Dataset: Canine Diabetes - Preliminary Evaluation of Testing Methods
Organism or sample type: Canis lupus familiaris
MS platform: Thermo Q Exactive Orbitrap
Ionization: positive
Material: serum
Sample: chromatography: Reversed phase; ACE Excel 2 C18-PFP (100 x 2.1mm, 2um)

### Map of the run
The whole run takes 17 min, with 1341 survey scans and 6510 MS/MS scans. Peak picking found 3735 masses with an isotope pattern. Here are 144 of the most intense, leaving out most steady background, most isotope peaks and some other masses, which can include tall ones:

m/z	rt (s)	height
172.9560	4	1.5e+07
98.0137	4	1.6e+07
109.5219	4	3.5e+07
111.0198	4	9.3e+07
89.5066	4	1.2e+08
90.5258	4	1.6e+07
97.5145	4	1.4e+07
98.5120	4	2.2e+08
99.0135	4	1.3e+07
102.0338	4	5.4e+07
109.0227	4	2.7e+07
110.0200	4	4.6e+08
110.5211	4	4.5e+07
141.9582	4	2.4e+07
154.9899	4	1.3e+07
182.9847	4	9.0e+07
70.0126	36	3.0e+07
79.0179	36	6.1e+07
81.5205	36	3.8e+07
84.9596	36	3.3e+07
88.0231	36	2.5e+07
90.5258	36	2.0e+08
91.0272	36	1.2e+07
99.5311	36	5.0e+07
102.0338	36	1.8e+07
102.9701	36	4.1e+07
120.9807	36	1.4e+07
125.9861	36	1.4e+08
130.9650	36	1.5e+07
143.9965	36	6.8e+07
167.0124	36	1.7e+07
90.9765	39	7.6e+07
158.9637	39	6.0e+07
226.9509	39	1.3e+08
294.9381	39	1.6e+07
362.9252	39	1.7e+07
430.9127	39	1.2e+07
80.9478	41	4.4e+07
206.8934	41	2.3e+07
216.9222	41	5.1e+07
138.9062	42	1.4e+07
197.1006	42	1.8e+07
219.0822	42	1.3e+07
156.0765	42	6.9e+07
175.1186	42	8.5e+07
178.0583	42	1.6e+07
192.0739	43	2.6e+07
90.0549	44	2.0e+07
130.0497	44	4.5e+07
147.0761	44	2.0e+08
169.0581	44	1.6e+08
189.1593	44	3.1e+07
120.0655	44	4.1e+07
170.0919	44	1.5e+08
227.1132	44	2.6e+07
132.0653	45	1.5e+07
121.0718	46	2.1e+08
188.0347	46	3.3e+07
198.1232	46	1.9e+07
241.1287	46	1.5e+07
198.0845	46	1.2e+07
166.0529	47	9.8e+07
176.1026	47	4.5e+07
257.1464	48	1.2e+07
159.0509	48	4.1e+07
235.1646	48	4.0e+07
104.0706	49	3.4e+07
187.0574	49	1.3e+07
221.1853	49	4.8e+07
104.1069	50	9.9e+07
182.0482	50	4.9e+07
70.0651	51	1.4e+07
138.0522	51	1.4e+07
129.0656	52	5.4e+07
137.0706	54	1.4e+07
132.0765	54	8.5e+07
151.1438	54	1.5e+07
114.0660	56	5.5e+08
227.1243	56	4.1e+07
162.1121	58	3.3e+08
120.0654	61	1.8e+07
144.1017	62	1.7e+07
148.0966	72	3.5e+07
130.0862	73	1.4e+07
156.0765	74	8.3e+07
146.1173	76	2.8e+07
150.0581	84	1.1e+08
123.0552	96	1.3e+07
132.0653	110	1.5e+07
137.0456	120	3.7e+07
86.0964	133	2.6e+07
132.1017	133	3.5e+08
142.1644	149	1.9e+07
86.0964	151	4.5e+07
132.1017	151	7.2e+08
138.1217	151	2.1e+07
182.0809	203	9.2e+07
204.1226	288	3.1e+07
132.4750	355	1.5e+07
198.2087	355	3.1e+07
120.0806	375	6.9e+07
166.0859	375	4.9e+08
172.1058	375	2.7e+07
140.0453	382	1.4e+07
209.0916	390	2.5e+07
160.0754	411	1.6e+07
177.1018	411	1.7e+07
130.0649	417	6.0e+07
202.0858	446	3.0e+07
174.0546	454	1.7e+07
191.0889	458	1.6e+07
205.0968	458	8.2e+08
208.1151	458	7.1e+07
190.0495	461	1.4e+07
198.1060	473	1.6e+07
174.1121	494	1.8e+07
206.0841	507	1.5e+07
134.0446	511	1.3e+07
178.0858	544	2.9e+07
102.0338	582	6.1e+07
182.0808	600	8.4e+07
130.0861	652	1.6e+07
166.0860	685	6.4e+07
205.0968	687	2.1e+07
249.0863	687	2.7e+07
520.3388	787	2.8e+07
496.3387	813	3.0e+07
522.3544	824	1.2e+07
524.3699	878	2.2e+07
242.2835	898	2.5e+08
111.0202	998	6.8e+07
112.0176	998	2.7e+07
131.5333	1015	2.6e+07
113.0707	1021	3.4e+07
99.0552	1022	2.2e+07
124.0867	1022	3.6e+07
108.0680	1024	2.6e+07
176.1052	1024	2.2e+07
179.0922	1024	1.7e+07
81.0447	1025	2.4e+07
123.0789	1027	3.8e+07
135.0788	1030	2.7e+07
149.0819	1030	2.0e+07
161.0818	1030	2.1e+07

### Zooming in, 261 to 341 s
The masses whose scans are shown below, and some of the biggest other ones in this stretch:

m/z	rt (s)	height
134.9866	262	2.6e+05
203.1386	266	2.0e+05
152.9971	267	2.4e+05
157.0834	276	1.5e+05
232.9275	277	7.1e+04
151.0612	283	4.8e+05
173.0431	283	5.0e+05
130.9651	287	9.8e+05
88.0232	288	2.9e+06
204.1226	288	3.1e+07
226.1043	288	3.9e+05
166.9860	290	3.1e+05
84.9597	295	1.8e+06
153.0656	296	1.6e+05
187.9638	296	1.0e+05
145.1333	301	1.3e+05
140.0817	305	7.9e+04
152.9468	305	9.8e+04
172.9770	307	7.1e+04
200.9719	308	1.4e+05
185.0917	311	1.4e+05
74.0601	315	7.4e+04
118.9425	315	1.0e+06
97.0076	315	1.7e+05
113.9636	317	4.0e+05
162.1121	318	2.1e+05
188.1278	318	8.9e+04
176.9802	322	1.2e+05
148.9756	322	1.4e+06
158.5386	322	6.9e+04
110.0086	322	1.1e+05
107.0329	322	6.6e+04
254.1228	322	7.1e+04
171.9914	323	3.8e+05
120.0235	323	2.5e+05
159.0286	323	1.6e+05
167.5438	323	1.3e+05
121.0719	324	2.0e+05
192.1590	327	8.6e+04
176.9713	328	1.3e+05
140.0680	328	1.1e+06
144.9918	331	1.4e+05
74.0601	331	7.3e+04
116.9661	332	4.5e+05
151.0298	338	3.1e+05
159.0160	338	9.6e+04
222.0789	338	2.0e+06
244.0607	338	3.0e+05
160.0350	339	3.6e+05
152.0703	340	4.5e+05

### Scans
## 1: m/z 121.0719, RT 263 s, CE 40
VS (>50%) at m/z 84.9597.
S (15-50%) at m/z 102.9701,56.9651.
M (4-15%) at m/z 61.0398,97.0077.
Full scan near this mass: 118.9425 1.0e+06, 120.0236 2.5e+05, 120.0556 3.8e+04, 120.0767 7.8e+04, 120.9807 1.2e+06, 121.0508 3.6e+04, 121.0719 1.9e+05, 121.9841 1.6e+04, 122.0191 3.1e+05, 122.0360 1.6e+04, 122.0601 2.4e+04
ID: Best ion formula, uncertain: C2H9N4O2+. This spectrum alone may not be enough to confirm it. Some main peaks are unassigned, so the spectrum may be mixed. The spectrum may be mixed.

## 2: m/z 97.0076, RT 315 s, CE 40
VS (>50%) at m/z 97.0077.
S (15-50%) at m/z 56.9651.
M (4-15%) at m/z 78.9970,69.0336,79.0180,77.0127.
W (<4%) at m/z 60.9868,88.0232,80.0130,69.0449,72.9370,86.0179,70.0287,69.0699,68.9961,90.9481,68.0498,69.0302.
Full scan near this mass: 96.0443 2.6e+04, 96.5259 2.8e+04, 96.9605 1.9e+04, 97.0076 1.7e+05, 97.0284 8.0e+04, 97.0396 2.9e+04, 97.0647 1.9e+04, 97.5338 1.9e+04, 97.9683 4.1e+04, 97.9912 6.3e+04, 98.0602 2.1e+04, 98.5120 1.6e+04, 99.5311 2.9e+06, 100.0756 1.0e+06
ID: Losses from the precursor: H2O to 78.9970. The spectrum may be mixed.

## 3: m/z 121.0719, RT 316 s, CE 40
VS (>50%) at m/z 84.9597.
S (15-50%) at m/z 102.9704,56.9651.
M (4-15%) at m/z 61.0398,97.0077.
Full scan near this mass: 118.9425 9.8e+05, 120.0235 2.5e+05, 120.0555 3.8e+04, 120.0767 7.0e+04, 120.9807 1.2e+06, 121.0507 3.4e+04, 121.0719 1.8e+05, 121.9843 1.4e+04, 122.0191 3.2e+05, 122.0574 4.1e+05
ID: Best ion formula, uncertain: C2H9N4O2+. This spectrum alone may not be enough to confirm it. Some main peaks are unassigned, so the spectrum may be mixed. The spectrum may be mixed.

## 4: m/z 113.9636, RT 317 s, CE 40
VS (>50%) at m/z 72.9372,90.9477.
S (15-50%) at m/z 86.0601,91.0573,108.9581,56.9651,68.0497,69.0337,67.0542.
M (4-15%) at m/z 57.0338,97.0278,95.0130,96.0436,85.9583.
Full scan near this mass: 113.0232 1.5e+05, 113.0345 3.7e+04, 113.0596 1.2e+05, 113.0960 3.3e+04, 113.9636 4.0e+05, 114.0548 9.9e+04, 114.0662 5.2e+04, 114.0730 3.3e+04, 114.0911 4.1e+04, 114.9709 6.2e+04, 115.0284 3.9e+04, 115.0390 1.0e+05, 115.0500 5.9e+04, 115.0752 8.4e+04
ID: Unassigned.

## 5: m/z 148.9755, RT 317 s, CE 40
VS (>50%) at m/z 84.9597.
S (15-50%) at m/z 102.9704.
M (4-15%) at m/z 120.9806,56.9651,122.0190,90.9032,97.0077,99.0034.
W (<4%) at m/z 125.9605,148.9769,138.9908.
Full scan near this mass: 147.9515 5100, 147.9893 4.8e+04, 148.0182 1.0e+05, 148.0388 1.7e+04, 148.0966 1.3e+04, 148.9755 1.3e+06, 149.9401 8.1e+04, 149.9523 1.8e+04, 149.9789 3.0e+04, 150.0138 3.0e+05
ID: Likely inorganic or metal-containing ion. Confidence 0.80.

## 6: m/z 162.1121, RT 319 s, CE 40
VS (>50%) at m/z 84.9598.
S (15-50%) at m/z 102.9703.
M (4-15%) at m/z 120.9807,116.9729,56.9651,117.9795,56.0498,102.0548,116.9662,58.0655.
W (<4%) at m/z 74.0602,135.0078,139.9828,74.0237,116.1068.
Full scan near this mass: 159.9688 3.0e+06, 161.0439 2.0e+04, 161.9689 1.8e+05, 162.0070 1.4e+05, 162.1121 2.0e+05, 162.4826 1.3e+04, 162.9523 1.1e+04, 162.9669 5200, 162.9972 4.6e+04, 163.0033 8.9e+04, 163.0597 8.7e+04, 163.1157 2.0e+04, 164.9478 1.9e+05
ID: Best ion formula, uncertain: C7H16NO3+. This spectrum alone may not be enough to confirm it. Some main peaks are unassigned, so the spectrum may be mixed. The spectrum may be mixed.

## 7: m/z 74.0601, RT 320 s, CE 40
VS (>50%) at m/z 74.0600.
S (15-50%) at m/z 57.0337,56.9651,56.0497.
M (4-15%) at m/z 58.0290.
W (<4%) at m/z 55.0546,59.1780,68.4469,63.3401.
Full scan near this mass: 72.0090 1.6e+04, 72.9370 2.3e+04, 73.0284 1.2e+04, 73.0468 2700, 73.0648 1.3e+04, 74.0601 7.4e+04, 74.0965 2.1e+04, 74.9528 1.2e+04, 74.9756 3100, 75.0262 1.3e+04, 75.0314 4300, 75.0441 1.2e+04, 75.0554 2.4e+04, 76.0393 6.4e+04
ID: Likely formula C3H7NO ([M+H]+, ion C3H8NO+). Confidence 0.97.
Ranked candidates for C3H7NO [M+H]+:
- Aminoacetone, CC(=O)CN, p=43%
- Propanamide, CCC(N)=O, p=4%
- 3-Aminopropanal, NCCC=O, p=3%
- not listed, p=50%
Fragment ions:
- m/z 56.0497 C3H6N+ (H2O lost)
- m/z 57.0337 C3H5O+ (NH3 lost)
- m/z 58.0290 C2H4NO+ (CH4 lost)
- m/z 74.0600 C3H8NO+ precursor

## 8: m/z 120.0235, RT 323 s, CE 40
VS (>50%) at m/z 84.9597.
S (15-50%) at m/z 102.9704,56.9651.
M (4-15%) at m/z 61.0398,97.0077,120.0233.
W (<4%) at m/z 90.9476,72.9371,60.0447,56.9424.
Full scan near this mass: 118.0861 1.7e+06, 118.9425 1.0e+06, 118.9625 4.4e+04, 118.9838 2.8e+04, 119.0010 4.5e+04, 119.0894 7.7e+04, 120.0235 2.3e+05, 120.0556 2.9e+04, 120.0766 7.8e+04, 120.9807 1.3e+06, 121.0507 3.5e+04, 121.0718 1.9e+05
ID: Likely inorganic or metal-containing ion. Confidence 0.80.

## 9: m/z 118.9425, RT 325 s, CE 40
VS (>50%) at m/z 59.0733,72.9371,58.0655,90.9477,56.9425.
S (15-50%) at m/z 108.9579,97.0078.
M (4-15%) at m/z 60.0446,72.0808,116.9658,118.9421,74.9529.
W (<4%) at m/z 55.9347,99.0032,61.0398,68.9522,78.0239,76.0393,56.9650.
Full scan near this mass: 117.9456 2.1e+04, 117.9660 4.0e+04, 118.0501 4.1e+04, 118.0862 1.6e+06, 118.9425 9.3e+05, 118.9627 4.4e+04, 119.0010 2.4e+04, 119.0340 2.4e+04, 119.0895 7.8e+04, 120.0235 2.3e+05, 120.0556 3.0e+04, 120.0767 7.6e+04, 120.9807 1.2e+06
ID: Probably not a sample metabolite as such: iron adduct ion, FeCH3O3+. Confidence 0.97.

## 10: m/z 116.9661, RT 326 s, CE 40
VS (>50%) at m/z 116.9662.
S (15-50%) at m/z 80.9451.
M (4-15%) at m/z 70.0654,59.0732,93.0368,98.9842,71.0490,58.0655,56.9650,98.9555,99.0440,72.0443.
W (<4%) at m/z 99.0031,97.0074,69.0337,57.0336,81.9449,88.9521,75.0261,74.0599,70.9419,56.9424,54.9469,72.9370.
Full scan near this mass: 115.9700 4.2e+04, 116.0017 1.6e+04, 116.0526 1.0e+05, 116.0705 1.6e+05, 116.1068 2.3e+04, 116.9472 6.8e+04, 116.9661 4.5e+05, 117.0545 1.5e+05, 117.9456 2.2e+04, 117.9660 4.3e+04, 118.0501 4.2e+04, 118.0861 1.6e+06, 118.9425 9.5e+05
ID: Likely inorganic or metal-containing ion. Confidence 0.80.

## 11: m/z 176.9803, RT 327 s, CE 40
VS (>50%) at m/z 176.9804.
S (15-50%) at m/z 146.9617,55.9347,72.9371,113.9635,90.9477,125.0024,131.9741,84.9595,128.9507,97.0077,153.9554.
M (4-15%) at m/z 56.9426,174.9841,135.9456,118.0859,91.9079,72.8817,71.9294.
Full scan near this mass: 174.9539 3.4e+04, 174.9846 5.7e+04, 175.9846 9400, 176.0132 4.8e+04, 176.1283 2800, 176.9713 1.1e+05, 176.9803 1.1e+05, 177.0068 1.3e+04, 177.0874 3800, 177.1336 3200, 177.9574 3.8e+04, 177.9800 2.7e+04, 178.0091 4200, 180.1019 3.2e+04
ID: Likely inorganic or metal-containing ion. Confidence 0.80. The spectrum may be mixed.

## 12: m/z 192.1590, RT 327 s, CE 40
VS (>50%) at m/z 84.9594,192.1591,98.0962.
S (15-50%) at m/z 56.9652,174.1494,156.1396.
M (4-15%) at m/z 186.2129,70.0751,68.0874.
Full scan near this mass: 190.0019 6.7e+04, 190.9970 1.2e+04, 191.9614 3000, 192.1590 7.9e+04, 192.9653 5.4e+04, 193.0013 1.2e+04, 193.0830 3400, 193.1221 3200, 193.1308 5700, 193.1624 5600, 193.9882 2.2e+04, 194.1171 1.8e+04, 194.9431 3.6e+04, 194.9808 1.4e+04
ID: The ion is C9H22NO3+. Some main peaks are unassigned, so the spectrum may be mixed.

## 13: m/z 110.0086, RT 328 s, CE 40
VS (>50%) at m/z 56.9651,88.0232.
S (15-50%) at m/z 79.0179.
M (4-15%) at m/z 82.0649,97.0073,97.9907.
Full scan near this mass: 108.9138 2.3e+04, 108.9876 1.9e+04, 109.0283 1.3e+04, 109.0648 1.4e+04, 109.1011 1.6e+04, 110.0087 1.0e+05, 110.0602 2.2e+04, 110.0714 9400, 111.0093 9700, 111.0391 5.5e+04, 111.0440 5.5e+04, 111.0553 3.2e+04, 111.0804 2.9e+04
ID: Not annotated.

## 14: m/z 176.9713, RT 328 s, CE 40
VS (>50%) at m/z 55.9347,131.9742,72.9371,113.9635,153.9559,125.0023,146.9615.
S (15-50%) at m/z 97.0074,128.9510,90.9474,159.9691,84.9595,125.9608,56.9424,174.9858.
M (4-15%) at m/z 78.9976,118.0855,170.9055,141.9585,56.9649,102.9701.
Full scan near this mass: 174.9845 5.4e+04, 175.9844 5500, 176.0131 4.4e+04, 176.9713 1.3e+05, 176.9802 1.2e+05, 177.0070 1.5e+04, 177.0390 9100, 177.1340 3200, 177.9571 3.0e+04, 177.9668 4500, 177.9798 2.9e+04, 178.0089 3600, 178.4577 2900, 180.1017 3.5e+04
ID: Likely inorganic or metal-containing ion. Confidence 0.80. The spectrum may be mixed.

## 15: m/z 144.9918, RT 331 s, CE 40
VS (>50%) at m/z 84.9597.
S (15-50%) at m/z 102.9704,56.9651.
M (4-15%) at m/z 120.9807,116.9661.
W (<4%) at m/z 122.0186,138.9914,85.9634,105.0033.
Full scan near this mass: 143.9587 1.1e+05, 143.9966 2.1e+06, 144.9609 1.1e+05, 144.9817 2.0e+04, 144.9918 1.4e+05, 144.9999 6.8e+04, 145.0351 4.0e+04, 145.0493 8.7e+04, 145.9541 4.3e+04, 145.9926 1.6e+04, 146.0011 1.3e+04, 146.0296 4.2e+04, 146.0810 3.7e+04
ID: Likely inorganic or metal-containing ion. Confidence 0.80. The spectrum may be mixed.

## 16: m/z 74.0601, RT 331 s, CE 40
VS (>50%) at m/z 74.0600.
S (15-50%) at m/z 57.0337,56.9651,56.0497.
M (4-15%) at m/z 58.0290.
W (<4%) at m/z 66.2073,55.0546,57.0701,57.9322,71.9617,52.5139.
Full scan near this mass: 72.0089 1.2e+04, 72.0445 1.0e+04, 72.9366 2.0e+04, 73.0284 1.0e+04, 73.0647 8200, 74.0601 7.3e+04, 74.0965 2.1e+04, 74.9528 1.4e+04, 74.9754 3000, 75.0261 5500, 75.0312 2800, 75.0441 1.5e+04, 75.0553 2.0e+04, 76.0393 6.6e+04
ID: Likely formula C3H7NO ([M+H]+, ion C3H8NO+). Confidence 0.96.
Ranked candidates for C3H7NO [M+H]+:
- Aminoacetone, CC(=O)CN, p=43%
- Propanamide, CCC(N)=O, p=4%
- 3-Aminopropanal, NCCC=O, p=3%
- not listed, p=50%
Fragment ions:
- m/z 56.0497 C3H6N+ (H2O lost)
- m/z 57.0337 C3H5O+ (NH3 lost)
- m/z 58.0290 C2H4NO+ (CH4 lost)
- m/z 74.0600 C3H8NO+ precursor

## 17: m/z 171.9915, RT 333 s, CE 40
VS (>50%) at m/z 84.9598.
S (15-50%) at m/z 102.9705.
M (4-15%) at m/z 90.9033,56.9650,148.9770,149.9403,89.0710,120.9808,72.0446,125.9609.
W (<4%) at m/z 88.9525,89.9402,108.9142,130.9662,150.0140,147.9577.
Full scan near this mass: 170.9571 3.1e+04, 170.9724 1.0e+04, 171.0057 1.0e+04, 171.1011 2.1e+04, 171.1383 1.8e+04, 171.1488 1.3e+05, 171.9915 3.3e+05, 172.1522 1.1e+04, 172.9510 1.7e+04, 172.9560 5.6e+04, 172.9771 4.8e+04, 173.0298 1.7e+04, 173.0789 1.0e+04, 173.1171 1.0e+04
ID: Likely inorganic or metal-containing ion. Confidence 0.80.

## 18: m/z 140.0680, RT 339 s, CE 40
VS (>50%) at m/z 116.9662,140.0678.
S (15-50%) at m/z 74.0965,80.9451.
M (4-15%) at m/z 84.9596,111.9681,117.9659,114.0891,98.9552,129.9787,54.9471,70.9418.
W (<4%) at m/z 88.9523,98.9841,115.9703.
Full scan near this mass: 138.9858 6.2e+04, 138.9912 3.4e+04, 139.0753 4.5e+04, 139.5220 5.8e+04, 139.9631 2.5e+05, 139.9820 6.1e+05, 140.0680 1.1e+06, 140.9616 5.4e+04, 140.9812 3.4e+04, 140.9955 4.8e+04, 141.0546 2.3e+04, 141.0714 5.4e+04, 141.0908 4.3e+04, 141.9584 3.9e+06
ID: Likely inorganic or metal-containing ion. Confidence 0.80.

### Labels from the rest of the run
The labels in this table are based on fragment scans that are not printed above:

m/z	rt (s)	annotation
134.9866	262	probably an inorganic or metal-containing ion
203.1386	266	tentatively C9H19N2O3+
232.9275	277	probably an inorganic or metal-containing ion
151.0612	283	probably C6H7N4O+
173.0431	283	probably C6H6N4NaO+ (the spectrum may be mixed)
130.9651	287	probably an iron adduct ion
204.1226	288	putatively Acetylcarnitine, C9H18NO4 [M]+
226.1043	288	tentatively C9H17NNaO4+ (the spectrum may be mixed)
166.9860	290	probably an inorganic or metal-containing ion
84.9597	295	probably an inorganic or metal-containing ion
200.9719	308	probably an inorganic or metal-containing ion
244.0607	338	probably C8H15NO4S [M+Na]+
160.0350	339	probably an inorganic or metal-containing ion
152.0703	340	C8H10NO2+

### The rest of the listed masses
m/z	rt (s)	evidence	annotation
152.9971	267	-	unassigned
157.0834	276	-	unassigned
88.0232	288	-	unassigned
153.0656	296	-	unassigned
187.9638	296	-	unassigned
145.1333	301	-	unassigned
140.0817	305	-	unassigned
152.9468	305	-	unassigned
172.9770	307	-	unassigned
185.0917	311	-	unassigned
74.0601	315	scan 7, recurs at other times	probably C3H7NO [M+H]+ (perhaps background, or a peak's tail)
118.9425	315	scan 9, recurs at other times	probably an iron adduct ion (perhaps background, or a peak's tail)
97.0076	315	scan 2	unassigned
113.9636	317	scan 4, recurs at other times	unassigned (perhaps background, or a peak's tail)
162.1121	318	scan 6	tentatively C7H16NO3+ (the spectrum may be mixed)
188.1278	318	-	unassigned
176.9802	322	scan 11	probably an inorganic or metal-containing ion
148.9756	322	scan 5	probably an inorganic or metal-containing ion
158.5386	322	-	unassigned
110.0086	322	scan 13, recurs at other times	unassigned (perhaps background, or a peak's tail)
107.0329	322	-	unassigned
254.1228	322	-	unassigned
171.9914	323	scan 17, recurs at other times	probably an inorganic or metal-containing ion (perhaps background, or a peak's tail)
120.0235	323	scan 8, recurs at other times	probably an inorganic or metal-containing ion (perhaps background, or a peak's tail)
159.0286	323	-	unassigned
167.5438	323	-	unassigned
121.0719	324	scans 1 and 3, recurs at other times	tentatively C2H9N4O2+ (the spectrum may be mixed) (perhaps background, or a peak's tail)
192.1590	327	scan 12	probably C9H22NO3+ (the spectrum may be mixed)
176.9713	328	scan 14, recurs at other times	probably an inorganic or metal-containing ion (perhaps background, or a peak's tail)
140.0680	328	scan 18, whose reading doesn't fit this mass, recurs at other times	unassigned (perhaps background, or a peak's tail)
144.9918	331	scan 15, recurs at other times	probably an inorganic or metal-containing ion (perhaps background, or a peak's tail)
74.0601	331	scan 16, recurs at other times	probably C3H7NO [M+H]+ (perhaps background, or a peak's tail)
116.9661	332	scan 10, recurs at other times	probably an inorganic or metal-containing ion (perhaps background, or a peak's tail)
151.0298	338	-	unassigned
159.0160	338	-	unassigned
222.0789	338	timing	probably [M+H]+ of the molecule that gives 244.0607 (C8H15NO4S)

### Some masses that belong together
- At 338 s, 2 masses probably come from one molecule, C8H15NO4S: 244.0607 [M+Na]+ and 222.0789 [M+H]+.